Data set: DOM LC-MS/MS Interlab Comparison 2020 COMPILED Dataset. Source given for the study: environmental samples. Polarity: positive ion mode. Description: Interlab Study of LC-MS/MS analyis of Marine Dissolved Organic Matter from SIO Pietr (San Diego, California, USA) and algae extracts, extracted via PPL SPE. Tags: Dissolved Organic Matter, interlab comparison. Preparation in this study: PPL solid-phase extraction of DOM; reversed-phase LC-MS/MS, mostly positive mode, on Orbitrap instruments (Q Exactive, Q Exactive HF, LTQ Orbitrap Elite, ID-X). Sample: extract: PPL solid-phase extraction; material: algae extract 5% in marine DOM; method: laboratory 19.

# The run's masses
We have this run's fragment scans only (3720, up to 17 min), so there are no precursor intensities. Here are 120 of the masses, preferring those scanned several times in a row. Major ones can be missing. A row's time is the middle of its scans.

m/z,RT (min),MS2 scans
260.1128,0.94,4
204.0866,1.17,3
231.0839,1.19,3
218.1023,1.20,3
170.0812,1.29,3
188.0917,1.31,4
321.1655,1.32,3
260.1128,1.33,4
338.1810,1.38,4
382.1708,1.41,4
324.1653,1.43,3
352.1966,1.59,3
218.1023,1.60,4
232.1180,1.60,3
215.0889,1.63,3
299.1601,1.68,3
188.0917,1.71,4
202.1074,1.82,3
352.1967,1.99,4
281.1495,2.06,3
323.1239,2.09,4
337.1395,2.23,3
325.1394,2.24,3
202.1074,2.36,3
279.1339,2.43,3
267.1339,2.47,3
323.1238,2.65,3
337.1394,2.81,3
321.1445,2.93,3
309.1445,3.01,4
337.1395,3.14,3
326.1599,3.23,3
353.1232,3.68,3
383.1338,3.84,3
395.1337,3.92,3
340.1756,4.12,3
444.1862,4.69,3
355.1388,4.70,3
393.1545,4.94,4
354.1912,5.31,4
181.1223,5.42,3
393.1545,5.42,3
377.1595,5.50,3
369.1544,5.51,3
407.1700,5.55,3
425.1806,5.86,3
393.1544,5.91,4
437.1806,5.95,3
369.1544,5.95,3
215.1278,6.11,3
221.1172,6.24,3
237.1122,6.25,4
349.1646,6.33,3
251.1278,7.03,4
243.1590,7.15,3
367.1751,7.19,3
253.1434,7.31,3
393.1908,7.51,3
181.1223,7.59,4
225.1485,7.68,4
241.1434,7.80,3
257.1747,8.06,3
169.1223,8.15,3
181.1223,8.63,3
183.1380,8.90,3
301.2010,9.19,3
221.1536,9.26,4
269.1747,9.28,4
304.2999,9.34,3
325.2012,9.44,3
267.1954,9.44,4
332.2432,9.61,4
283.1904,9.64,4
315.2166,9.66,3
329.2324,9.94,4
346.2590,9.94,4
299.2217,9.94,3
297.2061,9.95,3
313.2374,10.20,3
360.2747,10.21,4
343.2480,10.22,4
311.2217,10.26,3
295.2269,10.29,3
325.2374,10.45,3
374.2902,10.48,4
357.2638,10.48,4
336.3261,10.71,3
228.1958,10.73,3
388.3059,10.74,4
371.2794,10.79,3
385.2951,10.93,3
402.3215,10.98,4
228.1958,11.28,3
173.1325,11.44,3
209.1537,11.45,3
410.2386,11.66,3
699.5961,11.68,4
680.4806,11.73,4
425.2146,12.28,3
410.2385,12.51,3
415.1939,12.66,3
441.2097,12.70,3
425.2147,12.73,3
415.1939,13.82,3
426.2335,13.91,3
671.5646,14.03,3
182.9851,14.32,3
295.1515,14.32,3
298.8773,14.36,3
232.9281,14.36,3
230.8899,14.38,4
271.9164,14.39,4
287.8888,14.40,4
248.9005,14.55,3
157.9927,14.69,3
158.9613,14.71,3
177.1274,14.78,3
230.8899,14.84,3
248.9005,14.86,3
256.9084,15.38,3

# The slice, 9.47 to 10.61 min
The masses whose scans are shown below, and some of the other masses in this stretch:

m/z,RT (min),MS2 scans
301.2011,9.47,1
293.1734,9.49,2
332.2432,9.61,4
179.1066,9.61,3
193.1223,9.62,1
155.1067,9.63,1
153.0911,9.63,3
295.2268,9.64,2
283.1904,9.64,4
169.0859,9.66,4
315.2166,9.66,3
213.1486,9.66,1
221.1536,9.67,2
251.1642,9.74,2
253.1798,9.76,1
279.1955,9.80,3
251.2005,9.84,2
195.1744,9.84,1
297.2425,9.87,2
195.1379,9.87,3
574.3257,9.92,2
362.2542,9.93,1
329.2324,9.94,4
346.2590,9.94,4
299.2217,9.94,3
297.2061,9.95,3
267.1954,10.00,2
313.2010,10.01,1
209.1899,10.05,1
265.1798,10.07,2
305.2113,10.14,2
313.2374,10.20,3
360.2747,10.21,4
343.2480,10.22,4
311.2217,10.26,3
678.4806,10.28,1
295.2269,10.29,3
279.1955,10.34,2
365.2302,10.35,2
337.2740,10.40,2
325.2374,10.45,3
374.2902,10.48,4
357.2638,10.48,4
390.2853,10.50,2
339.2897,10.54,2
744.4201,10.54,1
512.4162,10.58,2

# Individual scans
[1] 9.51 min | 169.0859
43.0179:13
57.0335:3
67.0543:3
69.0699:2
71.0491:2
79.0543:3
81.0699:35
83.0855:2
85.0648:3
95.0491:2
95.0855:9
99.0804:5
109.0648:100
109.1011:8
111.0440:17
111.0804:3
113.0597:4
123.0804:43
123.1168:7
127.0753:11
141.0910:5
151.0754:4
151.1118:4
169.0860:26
Composition C9H13O3+; not identified further. (p = 1.00).
Assigned peaks: 169.0860: C9H13O3+ precursor; 151.0754: C9H11O2+ loss of H2O; 141.0910: C8H13O2+ loss of CO; 127.0753: C7H11O2+ loss of C2H2O; 113.0597: C6H9O2+ loss of C3H4O; 111.0440: C6H7O2+ loss of C3H6O; 109.0648: C7H9O+ loss of C2H4O2; 99.0804: C6H11O+ loss of C3H2O2; 95.0855: C7H11+ loss of C2H2O3; 81.0699: C6H9+ loss of C3H4O3; 43.0179: C2H3O+

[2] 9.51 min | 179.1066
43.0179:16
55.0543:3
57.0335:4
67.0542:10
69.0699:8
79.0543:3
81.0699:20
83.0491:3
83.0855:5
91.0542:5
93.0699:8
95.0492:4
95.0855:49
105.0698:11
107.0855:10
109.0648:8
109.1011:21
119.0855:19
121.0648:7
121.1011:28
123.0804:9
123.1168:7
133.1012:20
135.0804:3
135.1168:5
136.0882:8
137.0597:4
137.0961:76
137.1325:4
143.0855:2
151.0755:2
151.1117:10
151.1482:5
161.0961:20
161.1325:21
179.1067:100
Composition C11H15O2+; not identified further. (p = 1.00). Likely class: Organooxygen compounds.
Assigned peaks: 179.1067: C11H15O2+ precursor; 161.0961: C11H13O+ loss of H2O; 151.1117: C10H15O+ loss of CO; 137.0961: C9H13O+ loss of C2H2O; 137.0597: C8H9O2+ loss of C3H6; 135.1168: C10H15+ loss of CO2; 133.1012: C10H13+ loss of CH2O2; 123.1168: C9H15+ loss of C2O2; 121.0648: C8H9O+ loss of C3H6O; 119.0855: C9H11+ loss of C2H4O2; 109.1011: C8H13+ loss of C3H2O2; 109.0648: C7H9O+ loss of C4H6O; 107.0855: C8H11+ loss of C3H4O2; 105.0698: C8H9+ loss of C3H6O2; 95.0855: C7H11+ loss of C4H4O2; 95.0492: C6H7O+ loss of C5H8O; 93.0699: C7H9+ loss of C4H6O2; 91.0542: C7H7+ loss of C4H8O2; 83.0855: C6H11+ loss of C5H4O2; 81.0699: C6H9+ loss of C5H6O2; 69.0699: C5H9+; 67.0542: C5H7+; 57.0335: C3H5O+; 43.0179: C2H3O+

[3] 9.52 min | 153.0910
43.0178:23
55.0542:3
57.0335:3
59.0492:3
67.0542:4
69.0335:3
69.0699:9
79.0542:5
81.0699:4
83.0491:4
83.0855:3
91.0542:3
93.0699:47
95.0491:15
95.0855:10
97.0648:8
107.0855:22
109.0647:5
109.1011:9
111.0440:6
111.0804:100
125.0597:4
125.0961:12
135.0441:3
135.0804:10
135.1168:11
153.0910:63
Composition C9H13O2+; not identified further. (p = 0.99).
Assigned peaks: 153.0910: C9H13O2+ precursor; 135.0804: C9H11O+ loss of H2O; 125.0961: C8H13O+ loss of CO; 125.0597: C7H9O2+ loss of C2H4; 111.0804: C7H11O+ loss of C2H2O; 111.0440: C6H7O2+ loss of C3H6; 109.1011: C8H13+ loss of CO2; 109.0647: C7H9O+ loss of C2H4O; 107.0855: C8H11+ loss of CH2O2; 97.0648: C6H9O+ loss of C3H4O; 95.0855: C7H11+ loss of C2H2O2; 95.0491: C6H7O+ loss of C3H6O; 93.0699: C7H9+ loss of C2H4O2; 81.0699: C6H9+ loss of C3H4O2; 79.0542: C6H7+ loss of C3H6O2; 69.0699: C5H9+ loss of C4H4O2; 67.0542: C5H7+ loss of C4H6O2; 43.0178: C2H3O+

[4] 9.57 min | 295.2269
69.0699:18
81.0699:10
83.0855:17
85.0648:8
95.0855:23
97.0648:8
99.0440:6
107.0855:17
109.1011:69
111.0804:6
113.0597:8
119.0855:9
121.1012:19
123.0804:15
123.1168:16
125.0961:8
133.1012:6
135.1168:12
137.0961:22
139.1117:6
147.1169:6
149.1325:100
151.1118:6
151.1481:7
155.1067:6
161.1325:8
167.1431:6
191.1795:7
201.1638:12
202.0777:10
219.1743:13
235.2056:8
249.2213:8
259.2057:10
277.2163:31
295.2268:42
Composition C18H31O3+; not identified further. (p = 0.99).
Assigned peaks: 295.2268: C18H31O3+ precursor; 277.2163: C18H29O2+ loss of H2O; 259.2057: C18H27O+ loss of 2 H2O; 249.2213: C17H29O+ loss of CH2O2; 235.2056: C16H27O+ loss of C2H4O2; 219.1743: C15H23O+ loss of C3H8O2; 201.1638: C15H21+; 191.1795: C14H23+; 167.1431: C11H19O+; 161.1325: C12H17+; 155.1067: C9H15O2+; 151.1481: C11H19+; 151.1118: C10H15O+; 149.1325: C11H17+; 147.1169: C11H15+; 139.1117: C9H15O+; 137.0961: C9H13O+; 135.1168: C10H15+; 133.1012: C10H13+; 125.0961: C8H13O+; 123.1168: C9H15+; 119.0855: C9H11+; 113.0597: C6H9O2+; 111.0804: C7H11O+; 109.1011: C8H13+; 107.0855: C8H11+; 99.0440: C5H7O2+; 97.0648: C6H9O+; 95.0855: C7H11+; 85.0648: C5H9O+; 83.0855: C6H11+; 81.0699: C6H9+; 69.0699: C5H9+

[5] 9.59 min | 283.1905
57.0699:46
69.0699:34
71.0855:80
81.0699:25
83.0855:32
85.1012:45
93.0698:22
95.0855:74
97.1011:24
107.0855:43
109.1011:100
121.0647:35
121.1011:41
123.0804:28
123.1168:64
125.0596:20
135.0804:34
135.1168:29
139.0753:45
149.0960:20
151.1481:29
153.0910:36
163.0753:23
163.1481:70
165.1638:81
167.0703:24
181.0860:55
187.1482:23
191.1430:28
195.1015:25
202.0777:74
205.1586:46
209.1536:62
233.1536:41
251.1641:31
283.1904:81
Composition C16H27O4+; not identified further. (p = 0.99).
Assigned peaks: 283.1904: C16H27O4+ precursor; 251.1641: C15H23O3+ loss of CH4O; 233.1536: C15H21O2+; 209.1536: C13H21O2+ loss of C3H6O2; 205.1586: C14H21O+ loss of C2H6O3; 195.1015: C11H15O3+ loss of C5H12O; 191.1430: C13H19O+ loss of C3H8O3; 187.1482: C14H19+; 181.0860: C10H13O3+; 167.0703: C9H11O3+; 165.1638: C12H21+; 163.1481: C12H19+; 153.0910: C9H13O2+; 151.1481: C11H19+; 149.0960: C10H13O+; 139.0753: C8H11O2+; 135.1168: C10H15+; 135.0804: C9H11O+; 125.0596: C7H9O2+; 123.1168: C9H15+; 121.0647: C8H9O+; 109.1011: C8H13+; 107.0855: C8H11+; 97.1011: C7H13+; 95.0855: C7H11+; 93.0698: C7H9+; 85.1012: C6H13+; 83.0855: C6H11+; 81.0699: C6H9+; 71.0855: C5H11+; 69.0699: C5H9+; 57.0699: C4H9+

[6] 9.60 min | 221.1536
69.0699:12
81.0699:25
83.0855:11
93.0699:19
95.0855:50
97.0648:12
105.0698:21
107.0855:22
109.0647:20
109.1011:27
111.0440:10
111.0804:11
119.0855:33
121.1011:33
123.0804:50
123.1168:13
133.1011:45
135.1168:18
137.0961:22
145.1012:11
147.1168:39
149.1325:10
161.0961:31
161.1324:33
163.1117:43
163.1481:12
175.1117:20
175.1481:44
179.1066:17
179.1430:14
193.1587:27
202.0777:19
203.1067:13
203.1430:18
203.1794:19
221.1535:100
Composition C14H21O2+; not identified further. (p = 1.00).
Assigned peaks: 221.1535: C14H21O2+ precursor; 203.1430: C14H19O+ loss of H2O; 193.1587: C13H21O+ loss of CO; 179.1430: C12H19O+ loss of C2H2O; 179.1066: C11H15O2+ loss of C3H6; 175.1481: C13H19+ loss of CH2O2; 175.1117: C12H15O+ loss of C2H6O; 163.1481: C12H19+ loss of C2H2O2; 163.1117: C11H15O+ loss of C3H6O; 161.1324: C12H17+ loss of C2H4O2; 161.0961: C11H13O+ loss of C3H8O; 149.1325: C11H17+ loss of C3H4O2; 147.1168: C11H15+ loss of C3H6O2; 145.1012: C11H13+ loss of C3H8O2; 137.0961: C9H13O+ loss of C5H8O; 135.1168: C10H15+ loss of C4H6O2; 133.1011: C10H13+ loss of C4H8O2; 123.1168: C9H15+ loss of C5H6O2; 119.0855: C9H11+; 111.0804: C7H11O+; 111.0440: C6H7O2+; 109.1011: C8H13+; 109.0647: C7H9O+; 107.0855: C8H11+; 105.0698: C8H9+; 97.0648: C6H9O+; 95.0855: C7H11+; 93.0699: C7H9+; 83.0855: C6H11+; 81.0699: C6H9+; 69.0699: C5H9+

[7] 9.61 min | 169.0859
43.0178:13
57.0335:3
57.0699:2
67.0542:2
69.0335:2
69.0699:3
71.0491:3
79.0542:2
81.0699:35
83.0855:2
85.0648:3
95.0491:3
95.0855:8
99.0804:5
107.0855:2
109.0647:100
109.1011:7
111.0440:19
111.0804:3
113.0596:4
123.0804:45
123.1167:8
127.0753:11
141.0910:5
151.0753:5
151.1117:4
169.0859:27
Composition C9H13O3+; not identified further. (p = 1.00).
Assigned peaks: 169.0859: C9H13O3+ precursor; 151.0753: C9H11O2+ loss of H2O; 141.0910: C8H13O2+ loss of CO; 127.0753: C7H11O2+ loss of C2H2O; 113.0596: C6H9O2+ loss of C3H4O; 111.0440: C6H7O2+ loss of C3H6O; 109.0647: C7H9O+ loss of C2H4O2; 99.0804: C6H11O+ loss of C3H2O2; 95.0855: C7H11+ loss of C2H2O3; 81.0699: C6H9+ loss of C3H4O3; 43.0178: C2H3O+

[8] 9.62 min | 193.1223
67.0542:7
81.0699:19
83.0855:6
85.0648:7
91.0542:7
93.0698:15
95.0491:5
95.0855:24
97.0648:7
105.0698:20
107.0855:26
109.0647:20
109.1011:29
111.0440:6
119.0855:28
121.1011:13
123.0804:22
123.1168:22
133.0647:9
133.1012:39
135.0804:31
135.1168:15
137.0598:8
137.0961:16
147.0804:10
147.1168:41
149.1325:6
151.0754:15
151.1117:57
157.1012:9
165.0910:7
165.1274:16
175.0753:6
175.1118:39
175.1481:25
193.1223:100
Composition C12H17O2+; not identified further. (p = 1.00).
Assigned peaks: 193.1223: C12H17O2+ precursor; 175.1118: C12H15O+ loss of H2O; 165.1274: C11H17O+ loss of CO; 165.0910: C10H13O2+ loss of C2H4; 157.1012: C12H13+ loss of 2 H2O; 151.1117: C10H15O+ loss of C2H2O; 151.0754: C9H11O2+ loss of C3H6; 149.1325: C11H17+ loss of CO2; 147.1168: C11H15+ loss of CH2O2; 147.0804: C10H11O+ loss of C2H6O; 137.0961: C9H13O+ loss of C3H4O; 137.0598: C8H9O2+ loss of C4H8; 135.1168: C10H15+ loss of C2H2O2; 135.0804: C9H11O+ loss of C3H6O; 133.1012: C10H13+ loss of C2H4O2; 133.0647: C9H9O+ loss of C3H8O; 123.1168: C9H15+ loss of C3H2O2; 119.0855: C9H11+ loss of C3H6O2; 111.0440: C6H7O2+ loss of C6H10; 109.1011: C8H13+ loss of C4H4O2; 109.0647: C7H9O+ loss of C5H8O; 107.0855: C8H11+ loss of C4H6O2; 105.0698: C8H9+ loss of C4H8O2; 97.0648: C6H9O+ loss of C6H8O; 95.0855: C7H11+ loss of C5H6O2; 95.0491: C6H7O+ loss of C6H10O; 93.0698: C7H9+; 91.0542: C7H7+; 85.0648: C5H9O+; 83.0855: C6H11+; 81.0699: C6H9+; 67.0542: C5H7+

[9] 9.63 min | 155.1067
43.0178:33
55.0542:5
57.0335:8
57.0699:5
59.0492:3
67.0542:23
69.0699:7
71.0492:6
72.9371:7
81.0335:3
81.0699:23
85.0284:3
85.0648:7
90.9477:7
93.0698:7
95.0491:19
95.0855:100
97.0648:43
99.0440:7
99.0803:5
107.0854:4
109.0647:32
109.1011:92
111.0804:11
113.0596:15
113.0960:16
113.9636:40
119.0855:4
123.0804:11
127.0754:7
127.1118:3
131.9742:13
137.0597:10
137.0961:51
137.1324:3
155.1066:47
Composition C9H15O2+; not identified further. (p = 1.00).
Assigned peaks: 155.1066: C9H15O2+ precursor; 137.0961: C9H13O+ loss of H2O; 127.0754: C7H11O2+ loss of C2H4; 119.0855: C9H11+ loss of 2 H2O; 113.0960: C7H13O+ loss of C2H2O; 113.0596: C6H9O2+ loss of C3H6; 111.0804: C7H11O+ loss of C2H4O; 109.1011: C8H13+ loss of CH2O2; 109.0647: C7H9O+ loss of C2H6O; 107.0854: C8H11+ loss of CH4O2; 99.0803: C6H11O+ loss of C3H4O; 99.0440: C5H7O2+ loss of C4H8; 97.0648: C6H9O+ loss of C3H6O; 95.0855: C7H11+ loss of C2H4O2; 95.0491: C6H7O+ loss of C3H8O; 93.0698: C7H9+ loss of C2H6O2; 85.0648: C5H9O+ loss of C4H6O; 81.0699: C6H9+ loss of C3H6O2; 71.0492: C4H7O+ loss of C5H8O; 69.0699: C5H9+ loss of C4H6O2; 67.0542: C5H7+ loss of C4H8O2; 57.0699: C4H9+ loss of C5H6O2; 57.0335: C3H5O+ loss of C6H10O; 55.0542: C4H7+; 43.0178: C2H3O+

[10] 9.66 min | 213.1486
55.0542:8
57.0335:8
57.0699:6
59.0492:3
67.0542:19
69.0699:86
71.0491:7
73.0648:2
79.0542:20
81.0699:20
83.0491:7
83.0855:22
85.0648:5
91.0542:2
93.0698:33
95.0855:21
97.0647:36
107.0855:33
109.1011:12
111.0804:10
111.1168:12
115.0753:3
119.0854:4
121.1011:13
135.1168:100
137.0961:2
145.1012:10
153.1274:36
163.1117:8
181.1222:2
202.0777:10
Composition C12H21O3+; not identified further. (p = 1.00).
Assigned peaks: 163.1117: C11H15O+; 153.1274: C10H17O+ loss of C2H4O2; 145.1012: C11H13+; 135.1168: C10H15+ loss of C2H6O3; 111.1168: C8H15+; 111.0804: C7H11O+; 109.1011: C8H13+; 107.0855: C8H11+; 97.0647: C6H9O+; 95.0855: C7H11+; 93.0698: C7H9+; 85.0648: C5H9O+; 83.0855: C6H11+; 83.0491: C5H7O+; 81.0699: C6H9+; 79.0542: C6H7+; 71.0491: C4H7O+; 69.0699: C5H9+; 67.0542: C5H7+; 57.0699: C4H9+; 57.0335: C3H5O+; 55.0542: C4H7+

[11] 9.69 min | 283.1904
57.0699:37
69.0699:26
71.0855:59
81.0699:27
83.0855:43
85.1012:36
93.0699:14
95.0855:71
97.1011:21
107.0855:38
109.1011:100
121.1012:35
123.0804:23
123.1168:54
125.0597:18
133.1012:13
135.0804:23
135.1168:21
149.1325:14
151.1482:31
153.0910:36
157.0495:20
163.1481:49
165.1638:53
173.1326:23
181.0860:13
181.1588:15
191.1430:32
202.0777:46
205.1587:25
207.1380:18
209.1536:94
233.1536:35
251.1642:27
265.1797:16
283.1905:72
Composition C16H27O4+; not identified further. (p = 1.00).
Assigned peaks: 283.1905: C16H27O4+ precursor; 265.1797: C16H25O3+ loss of H2O; 251.1642: C15H23O3+ loss of CH4O; 233.1536: C15H21O2+; 209.1536: C13H21O2+ loss of C3H6O2; 207.1380: C13H19O2+ loss of C3H8O2; 205.1587: C14H21O+ loss of C2H6O3; 191.1430: C13H19O+ loss of C3H8O3; 181.1588: C12H21O+; 181.0860: C10H13O3+; 173.1326: C13H17+; 165.1638: C12H21+; 163.1481: C12H19+; 157.0495: C7H9O4+; 153.0910: C9H13O2+; 151.1482: C11H19+; 149.1325: C11H17+; 135.1168: C10H15+; 135.0804: C9H11O+; 133.1012: C10H13+; 125.0597: C7H9O2+; 123.1168: C9H15+; 109.1011: C8H13+; 107.0855: C8H11+; 97.1011: C7H13+; 95.0855: C7H11+; 93.0699: C7H9+; 85.1012: C6H13+; 83.0855: C6H11+; 81.0699: C6H9+; 71.0855: C5H11+; 69.0699: C5H9+; 57.0699: C4H9+

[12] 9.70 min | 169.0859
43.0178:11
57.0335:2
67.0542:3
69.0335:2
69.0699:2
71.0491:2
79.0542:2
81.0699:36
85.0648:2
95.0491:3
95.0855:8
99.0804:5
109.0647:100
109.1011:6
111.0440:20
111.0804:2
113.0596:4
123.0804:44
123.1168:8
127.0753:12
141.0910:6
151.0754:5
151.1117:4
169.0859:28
Composition C9H13O3+; not identified further. (p = 1.00).
Assigned peaks: 169.0859: C9H13O3+ precursor; 151.0754: C9H11O2+ loss of H2O; 141.0910: C8H13O2+ loss of CO; 127.0753: C7H11O2+ loss of C2H2O; 113.0596: C6H9O2+ loss of C3H4O; 111.0440: C6H7O2+ loss of C3H6O; 109.0647: C7H9O+ loss of C2H4O2; 99.0804: C6H11O+ loss of C3H2O2; 95.0855: C7H11+ loss of C2H2O3; 81.0699: C6H9+ loss of C3H4O3; 43.0178: C2H3O+

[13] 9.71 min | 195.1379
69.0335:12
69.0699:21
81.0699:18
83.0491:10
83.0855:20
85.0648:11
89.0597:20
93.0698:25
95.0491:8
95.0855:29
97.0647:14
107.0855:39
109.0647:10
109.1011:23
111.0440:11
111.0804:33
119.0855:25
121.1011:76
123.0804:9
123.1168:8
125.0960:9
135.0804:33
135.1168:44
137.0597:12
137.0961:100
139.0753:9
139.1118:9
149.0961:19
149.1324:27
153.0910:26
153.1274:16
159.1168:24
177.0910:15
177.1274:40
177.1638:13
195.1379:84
Composition C12H19O2+; not identified further. (p = 1.00).
Assigned peaks: 195.1379: C12H19O2+ precursor; 177.1274: C12H17O+ loss of H2O; 159.1168: C12H15+ loss of 2 H2O; 153.1274: C10H17O+ loss of C2H2O; 153.0910: C9H13O2+ loss of C3H6; 149.1324: C11H17+ loss of CH2O2; 149.0961: C10H13O+ loss of C2H6O; 139.1118: C9H15O+ loss of C3H4O; 139.0753: C8H11O2+ loss of C4H8; 137.0961: C9H13O+ loss of C3H6O; 137.0597: C8H9O2+ loss of C4H10; 135.1168: C10H15+ loss of C2H4O2; 135.0804: C9H11O+ loss of C3H8O; 125.0960: C8H13O+ loss of C4H6O; 123.1168: C9H15+ loss of C3H4O2; 119.0855: C9H11+ loss of C3H8O2; 111.0804: C7H11O+ loss of C5H8O; 111.0440: C6H7O2+ loss of C6H12; 109.1011: C8H13+ loss of C4H6O2; 109.0647: C7H9O+ loss of C5H10O; 107.0855: C8H11+ loss of C4H8O2; 97.0647: C6H9O+ loss of C6H10O; 95.0855: C7H11+; 95.0491: C6H7O+; 93.0698: C7H9+; 85.0648: C5H9O+; 83.0855: C6H11+; 83.0491: C5H7O+; 81.0699: C6H9+; 69.0699: C5H9+; 69.0335: C4H5O+

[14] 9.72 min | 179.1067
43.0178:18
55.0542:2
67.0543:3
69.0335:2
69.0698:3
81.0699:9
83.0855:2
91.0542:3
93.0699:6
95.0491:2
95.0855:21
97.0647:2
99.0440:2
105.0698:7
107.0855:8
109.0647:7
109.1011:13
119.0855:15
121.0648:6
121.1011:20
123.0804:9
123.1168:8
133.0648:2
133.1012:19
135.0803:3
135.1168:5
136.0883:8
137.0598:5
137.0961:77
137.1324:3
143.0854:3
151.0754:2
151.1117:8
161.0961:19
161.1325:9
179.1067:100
Composition C11H15O2+; not identified further. (p = 1.00). Likely class: Organooxygen compounds.
Assigned peaks: 179.1067: C11H15O2+ precursor; 161.0961: C11H13O+ loss of H2O; 151.1117: C10H15O+ loss of CO; 137.0961: C9H13O+ loss of C2H2O; 137.0598: C8H9O2+ loss of C3H6; 136.0883: C9H12O+•; 135.1168: C10H15+ loss of CO2; 133.1012: C10H13+ loss of CH2O2; 123.1168: C9H15+ loss of C2O2; 121.0648: C8H9O+ loss of C3H6O; 119.0855: C9H11+ loss of C2H4O2; 109.1011: C8H13+ loss of C3H2O2; 109.0647: C7H9O+ loss of C4H6O; 107.0855: C8H11+ loss of C3H4O2; 105.0698: C8H9+ loss of C3H6O2; 95.0855: C7H11+ loss of C4H4O2; 93.0699: C7H9+ loss of C4H6O2; 91.0542: C7H7+ loss of C4H8O2; 81.0699: C6H9+ loss of C5H6O2; 67.0543: C5H7+; 43.0178: C2H3O+

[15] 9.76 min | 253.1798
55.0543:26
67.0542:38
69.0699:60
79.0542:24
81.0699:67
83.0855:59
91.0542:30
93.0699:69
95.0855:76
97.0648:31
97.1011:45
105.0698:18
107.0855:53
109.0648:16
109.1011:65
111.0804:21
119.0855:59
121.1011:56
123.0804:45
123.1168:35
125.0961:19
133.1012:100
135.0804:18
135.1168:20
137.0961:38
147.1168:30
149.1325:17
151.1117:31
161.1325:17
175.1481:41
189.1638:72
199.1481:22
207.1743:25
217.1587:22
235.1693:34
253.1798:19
Composition C15H25O3+; not identified further. (p = 1.00).
Assigned peaks: 253.1798: C15H25O3+ precursor; 235.1693: C15H23O2+ loss of H2O; 217.1587: C15H21O+ loss of 2 H2O; 207.1743: C14H23O+ loss of CH2O2; 199.1481: C15H19+ loss of 3 H2O; 189.1638: C14H21+ loss of CH2O2 + H2O; 175.1481: C13H19+ loss of C2H6O3; 161.1325: C12H17+ loss of C3H8O3; 151.1117: C10H15O+; 149.1325: C11H17+; 147.1168: C11H15+; 137.0961: C9H13O+; 135.1168: C10H15+; 135.0804: C9H11O+; 133.1012: C10H13+; 125.0961: C8H13O+; 123.1168: C9H15+; 119.0855: C9H11+; 111.0804: C7H11O+; 109.1011: C8H13+; 109.0648: C7H9O+; 107.0855: C8H11+; 105.0698: C8H9+; 97.1011: C7H13+; 97.0648: C6H9O+; 95.0855: C7H11+; 93.0699: C7H9+; 91.0542: C7H7+; 83.0855: C6H11+; 81.0699: C6H9+; 79.0542: C6H7+; 69.0699: C5H9+; 67.0542: C5H7+; 55.0543: C4H7+

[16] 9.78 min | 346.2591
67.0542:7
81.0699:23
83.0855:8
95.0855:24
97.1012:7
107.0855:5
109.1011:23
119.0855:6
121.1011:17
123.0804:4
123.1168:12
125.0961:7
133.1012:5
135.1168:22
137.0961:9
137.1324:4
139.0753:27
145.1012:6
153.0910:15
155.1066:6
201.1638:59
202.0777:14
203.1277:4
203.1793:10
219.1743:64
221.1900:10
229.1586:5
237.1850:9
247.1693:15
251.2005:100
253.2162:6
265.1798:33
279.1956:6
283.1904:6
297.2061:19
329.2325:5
Composition C18H36NO5+; not identified further. (p = 1.00).
Assigned peaks: 329.2325: C18H33O5+ loss of NH3; 297.2061: C17H29O4+; 283.1904: C16H27O4+; 279.1956: C17H27O3+; 265.1798: C16H25O3+; 253.2162: C16H29O2+ loss of C2H7NO3; 251.2005: C16H27O2+; 247.1693: C16H23O2+; 237.1850: C15H25O2+; 229.1586: C16H21O+; 221.1900: C15H25O+; 219.1743: C15H23O+; 203.1793: C15H23+; 203.1277: C10H19O4+; 201.1638: C15H21+; 155.1066: C9H15O2+; 153.0910: C9H13O2+; 145.1012: C11H13+; 139.0753: C8H11O2+; 137.1324: C10H17+; 137.0961: C9H13O+; 135.1168: C10H15+; 133.1012: C10H13+; 125.0961: C8H13O+; 123.1168: C9H15+; 119.0855: C9H11+; 109.1011: C8H13+; 107.0855: C8H11+; 97.1012: C7H13+; 95.0855: C7H11+; 83.0855: C6H11+; 81.0699: C6H9+; 67.0542: C5H7+

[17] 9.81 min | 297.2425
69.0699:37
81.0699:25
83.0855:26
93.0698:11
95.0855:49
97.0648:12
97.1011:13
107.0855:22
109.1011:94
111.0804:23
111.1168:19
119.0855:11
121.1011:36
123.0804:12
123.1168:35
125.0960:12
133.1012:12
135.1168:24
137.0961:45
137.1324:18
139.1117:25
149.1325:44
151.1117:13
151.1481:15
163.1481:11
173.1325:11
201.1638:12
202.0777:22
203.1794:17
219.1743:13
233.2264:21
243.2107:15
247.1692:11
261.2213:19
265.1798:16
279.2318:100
Level 3: related to FA 16:1, with +C2H2O (+42.0106 Da). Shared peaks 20, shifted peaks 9. That gives C18H32O3 ([M+H]+). The link is tentative.
Assigned peaks: 279.2318: C18H31O2+ loss of H2O; 261.2213: C18H29O+ loss of 2 H2O; 219.1743: C15H23O+; 163.1481: C12H19+; 151.1481: C11H19+; 151.1117: C10H15O+; 149.1325: C11H17+; 139.1117: C9H15O+; 137.1324: C10H17+; 137.0961: C9H13O+; 135.1168: C10H15+; 125.0960: C8H13O+; 123.1168: C9H15+; 111.1168: C8H15+; 111.0804: C7H11O+; 109.1011: C8H13+; 107.0855: C8H11+; 97.1011: C7H13+; 97.0648: C6H9O+; 95.0855: C7H11+; 93.0698: C7H9+; 83.0855: C6H11+; 81.0699: C6H9+; 69.0699: C5H9+

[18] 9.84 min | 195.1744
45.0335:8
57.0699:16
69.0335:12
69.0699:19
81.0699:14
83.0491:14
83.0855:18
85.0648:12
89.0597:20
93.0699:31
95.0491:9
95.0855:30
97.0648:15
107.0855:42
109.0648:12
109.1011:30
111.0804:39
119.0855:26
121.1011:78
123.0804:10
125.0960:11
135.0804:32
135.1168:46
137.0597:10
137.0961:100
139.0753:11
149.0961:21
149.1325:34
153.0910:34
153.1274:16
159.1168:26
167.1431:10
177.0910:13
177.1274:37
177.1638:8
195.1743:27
Composition C13H23O+; not identified further. (p = 1.00).
Assigned peaks: 195.1743: C13H23O+ precursor; 177.1638: C13H21+ loss of H2O; 167.1431: C11H19O+ loss of C2H4; 153.1274: C10H17O+ loss of C3H6; 149.1325: C11H17+ loss of C2H6O; 137.0961: C9H13O+ loss of C4H10; 135.1168: C10H15+ loss of C3H8O; 125.0960: C8H13O+ loss of C5H10; 111.0804: C7H11O+ loss of C6H12; 109.1011: C8H13+ loss of C5H10O; 109.0648: C7H9O+ loss of C6H14; 107.0855: C8H11+ loss of C5H12O; 97.0648: C6H9O+ loss of C7H14; 95.0855: C7H11+; 95.0491: C6H7O+; 93.0699: C7H9+; 85.0648: C5H9O+; 83.0855: C6H11+; 83.0491: C5H7O+; 81.0699: C6H9+; 69.0699: C5H9+; 69.0335: C4H5O+; 57.0699: C4H9+; 45.0335: C2H5O+

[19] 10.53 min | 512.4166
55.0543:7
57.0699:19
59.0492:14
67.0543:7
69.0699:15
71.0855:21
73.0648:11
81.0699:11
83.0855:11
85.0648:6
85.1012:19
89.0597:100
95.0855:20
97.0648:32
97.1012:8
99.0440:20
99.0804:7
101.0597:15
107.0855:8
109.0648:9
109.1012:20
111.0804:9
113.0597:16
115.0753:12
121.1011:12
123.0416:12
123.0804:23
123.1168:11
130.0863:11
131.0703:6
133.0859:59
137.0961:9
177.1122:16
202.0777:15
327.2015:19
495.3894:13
Tentatively Dodecylheptaglycol, CCCCCCCCCCCCOCCOCCOCCOCCOCCOCCOCCO or a related isomer (C26H54O8, [M+NH4]+). (p = 0.51).
Assigned peaks: 495.3894: C26H55O8+ loss of NH3; 327.2015: C14H31O8+; 177.1122: C8H17O4+; 137.0961: C9H13O+; 133.0859: C6H13O3+; 131.0703: C6H11O3+; 123.1168: C9H15+; 115.0753: C6H11O2+; 113.0597: C6H9O2+; 111.0804: C7H11O+; 109.1012: C8H13+; 109.0648: C7H9O+; 107.0855: C8H11+; 101.0597: C5H9O2+; 99.0804: C6H11O+; 99.0440: C5H7O2+; 97.1012: C7H13+; 97.0648: C6H9O+; 95.0855: C7H11+; 89.0597: C4H9O2+; 85.1012: C6H13+; 85.0648: C5H9O+; 83.0855: C6H11+; 81.0699: C6H9+; 73.0648: C4H9O+; 71.0855: C5H11+; 69.0699: C5H9+; 67.0543: C5H7+; 59.0492: C3H7O+; 57.0699: C4H9+; 55.0543: C4H7+
Ranked candidates for C26H54O8 [M+NH4]+: Dodecylheptaglycol, CCCCCCCCCCCCOCCOCCOCCOCCOCCOCCOCCO, p=0.41; not listed, p=0.59

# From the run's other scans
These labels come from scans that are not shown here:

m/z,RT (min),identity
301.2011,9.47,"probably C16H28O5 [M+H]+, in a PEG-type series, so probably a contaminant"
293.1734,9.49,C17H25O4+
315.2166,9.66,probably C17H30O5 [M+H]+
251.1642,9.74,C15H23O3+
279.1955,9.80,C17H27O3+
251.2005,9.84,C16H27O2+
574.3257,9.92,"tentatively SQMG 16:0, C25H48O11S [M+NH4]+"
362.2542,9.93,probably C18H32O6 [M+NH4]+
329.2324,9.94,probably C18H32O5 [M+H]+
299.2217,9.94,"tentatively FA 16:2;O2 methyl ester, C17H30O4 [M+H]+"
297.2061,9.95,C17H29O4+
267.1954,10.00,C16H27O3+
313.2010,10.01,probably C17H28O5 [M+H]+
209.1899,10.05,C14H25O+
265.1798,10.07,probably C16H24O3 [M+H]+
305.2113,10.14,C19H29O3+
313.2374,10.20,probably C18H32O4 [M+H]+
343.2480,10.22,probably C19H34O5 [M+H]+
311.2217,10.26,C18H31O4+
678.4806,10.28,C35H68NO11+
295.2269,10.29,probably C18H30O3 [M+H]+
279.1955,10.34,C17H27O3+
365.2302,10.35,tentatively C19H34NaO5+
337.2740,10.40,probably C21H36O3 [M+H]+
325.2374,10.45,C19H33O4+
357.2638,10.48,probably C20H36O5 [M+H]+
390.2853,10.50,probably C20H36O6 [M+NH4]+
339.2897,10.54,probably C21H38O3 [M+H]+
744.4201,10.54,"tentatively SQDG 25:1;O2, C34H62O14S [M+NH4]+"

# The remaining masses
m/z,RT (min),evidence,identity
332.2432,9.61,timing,probably [M+NH4]+ of the molecule that gives 315.2166 (C17H30O5)
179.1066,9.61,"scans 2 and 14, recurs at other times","C11H15O2+ (perhaps background, or a peak's tail)"
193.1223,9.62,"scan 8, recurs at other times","C12H17O2+ (perhaps background, or a peak's tail)"
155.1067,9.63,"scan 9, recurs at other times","C9H15O2+ (perhaps background, or a peak's tail)"
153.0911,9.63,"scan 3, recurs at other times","C9H13O2+ (perhaps background, or a peak's tail)"
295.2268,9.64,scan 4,C18H31O3+
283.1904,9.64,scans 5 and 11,C16H27O4+
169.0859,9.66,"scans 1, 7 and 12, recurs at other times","C9H13O3+ (perhaps background, or a peak's tail)"
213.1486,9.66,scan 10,"C12H21O3+, in a PEG-type series, so probably a contaminant"
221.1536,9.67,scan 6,C14H21O2+
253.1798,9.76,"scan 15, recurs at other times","C15H25O3+ (perhaps background, or a peak's tail)"
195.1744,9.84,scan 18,C13H23O+
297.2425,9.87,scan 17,probably C18H32O3 [M+H]+
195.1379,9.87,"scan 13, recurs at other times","C12H19O2+ (perhaps background, or a peak's tail)"
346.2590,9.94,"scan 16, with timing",probably [M+NH4]+ of the molecule that gives 329.2324 (C18H32O5)
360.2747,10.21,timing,probably [M+NH4]+ of the molecule that gives 343.2480 (C19H34O5)
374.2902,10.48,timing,probably [M+NH4]+ of the molecule that gives 357.2638 (C20H36O5)
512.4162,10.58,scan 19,"tentatively Dodecylheptaglycol or an isomer, C26H54O8 [M+NH4]+, usually a lab contaminant"

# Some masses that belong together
- At 9.66 min, 2 masses probably come from one molecule, C17H30O5: 315.2166 [M+H]+ and 332.2432 [M+NH4]+.
- At 9.94 min, 2 masses probably come from one molecule, C18H32O5: 329.2324 [M+H]+ and 346.2590 [M+NH4]+.
- At 10.22 min, 2 masses probably come from one molecule, C19H34O5: 343.2480 [M+H]+ and 360.2747 [M+NH4]+.
- At 10.48 min, 2 masses probably come from one molecule, C20H36O5: 357.2638 [M+H]+ and 374.2902 [M+NH4]+.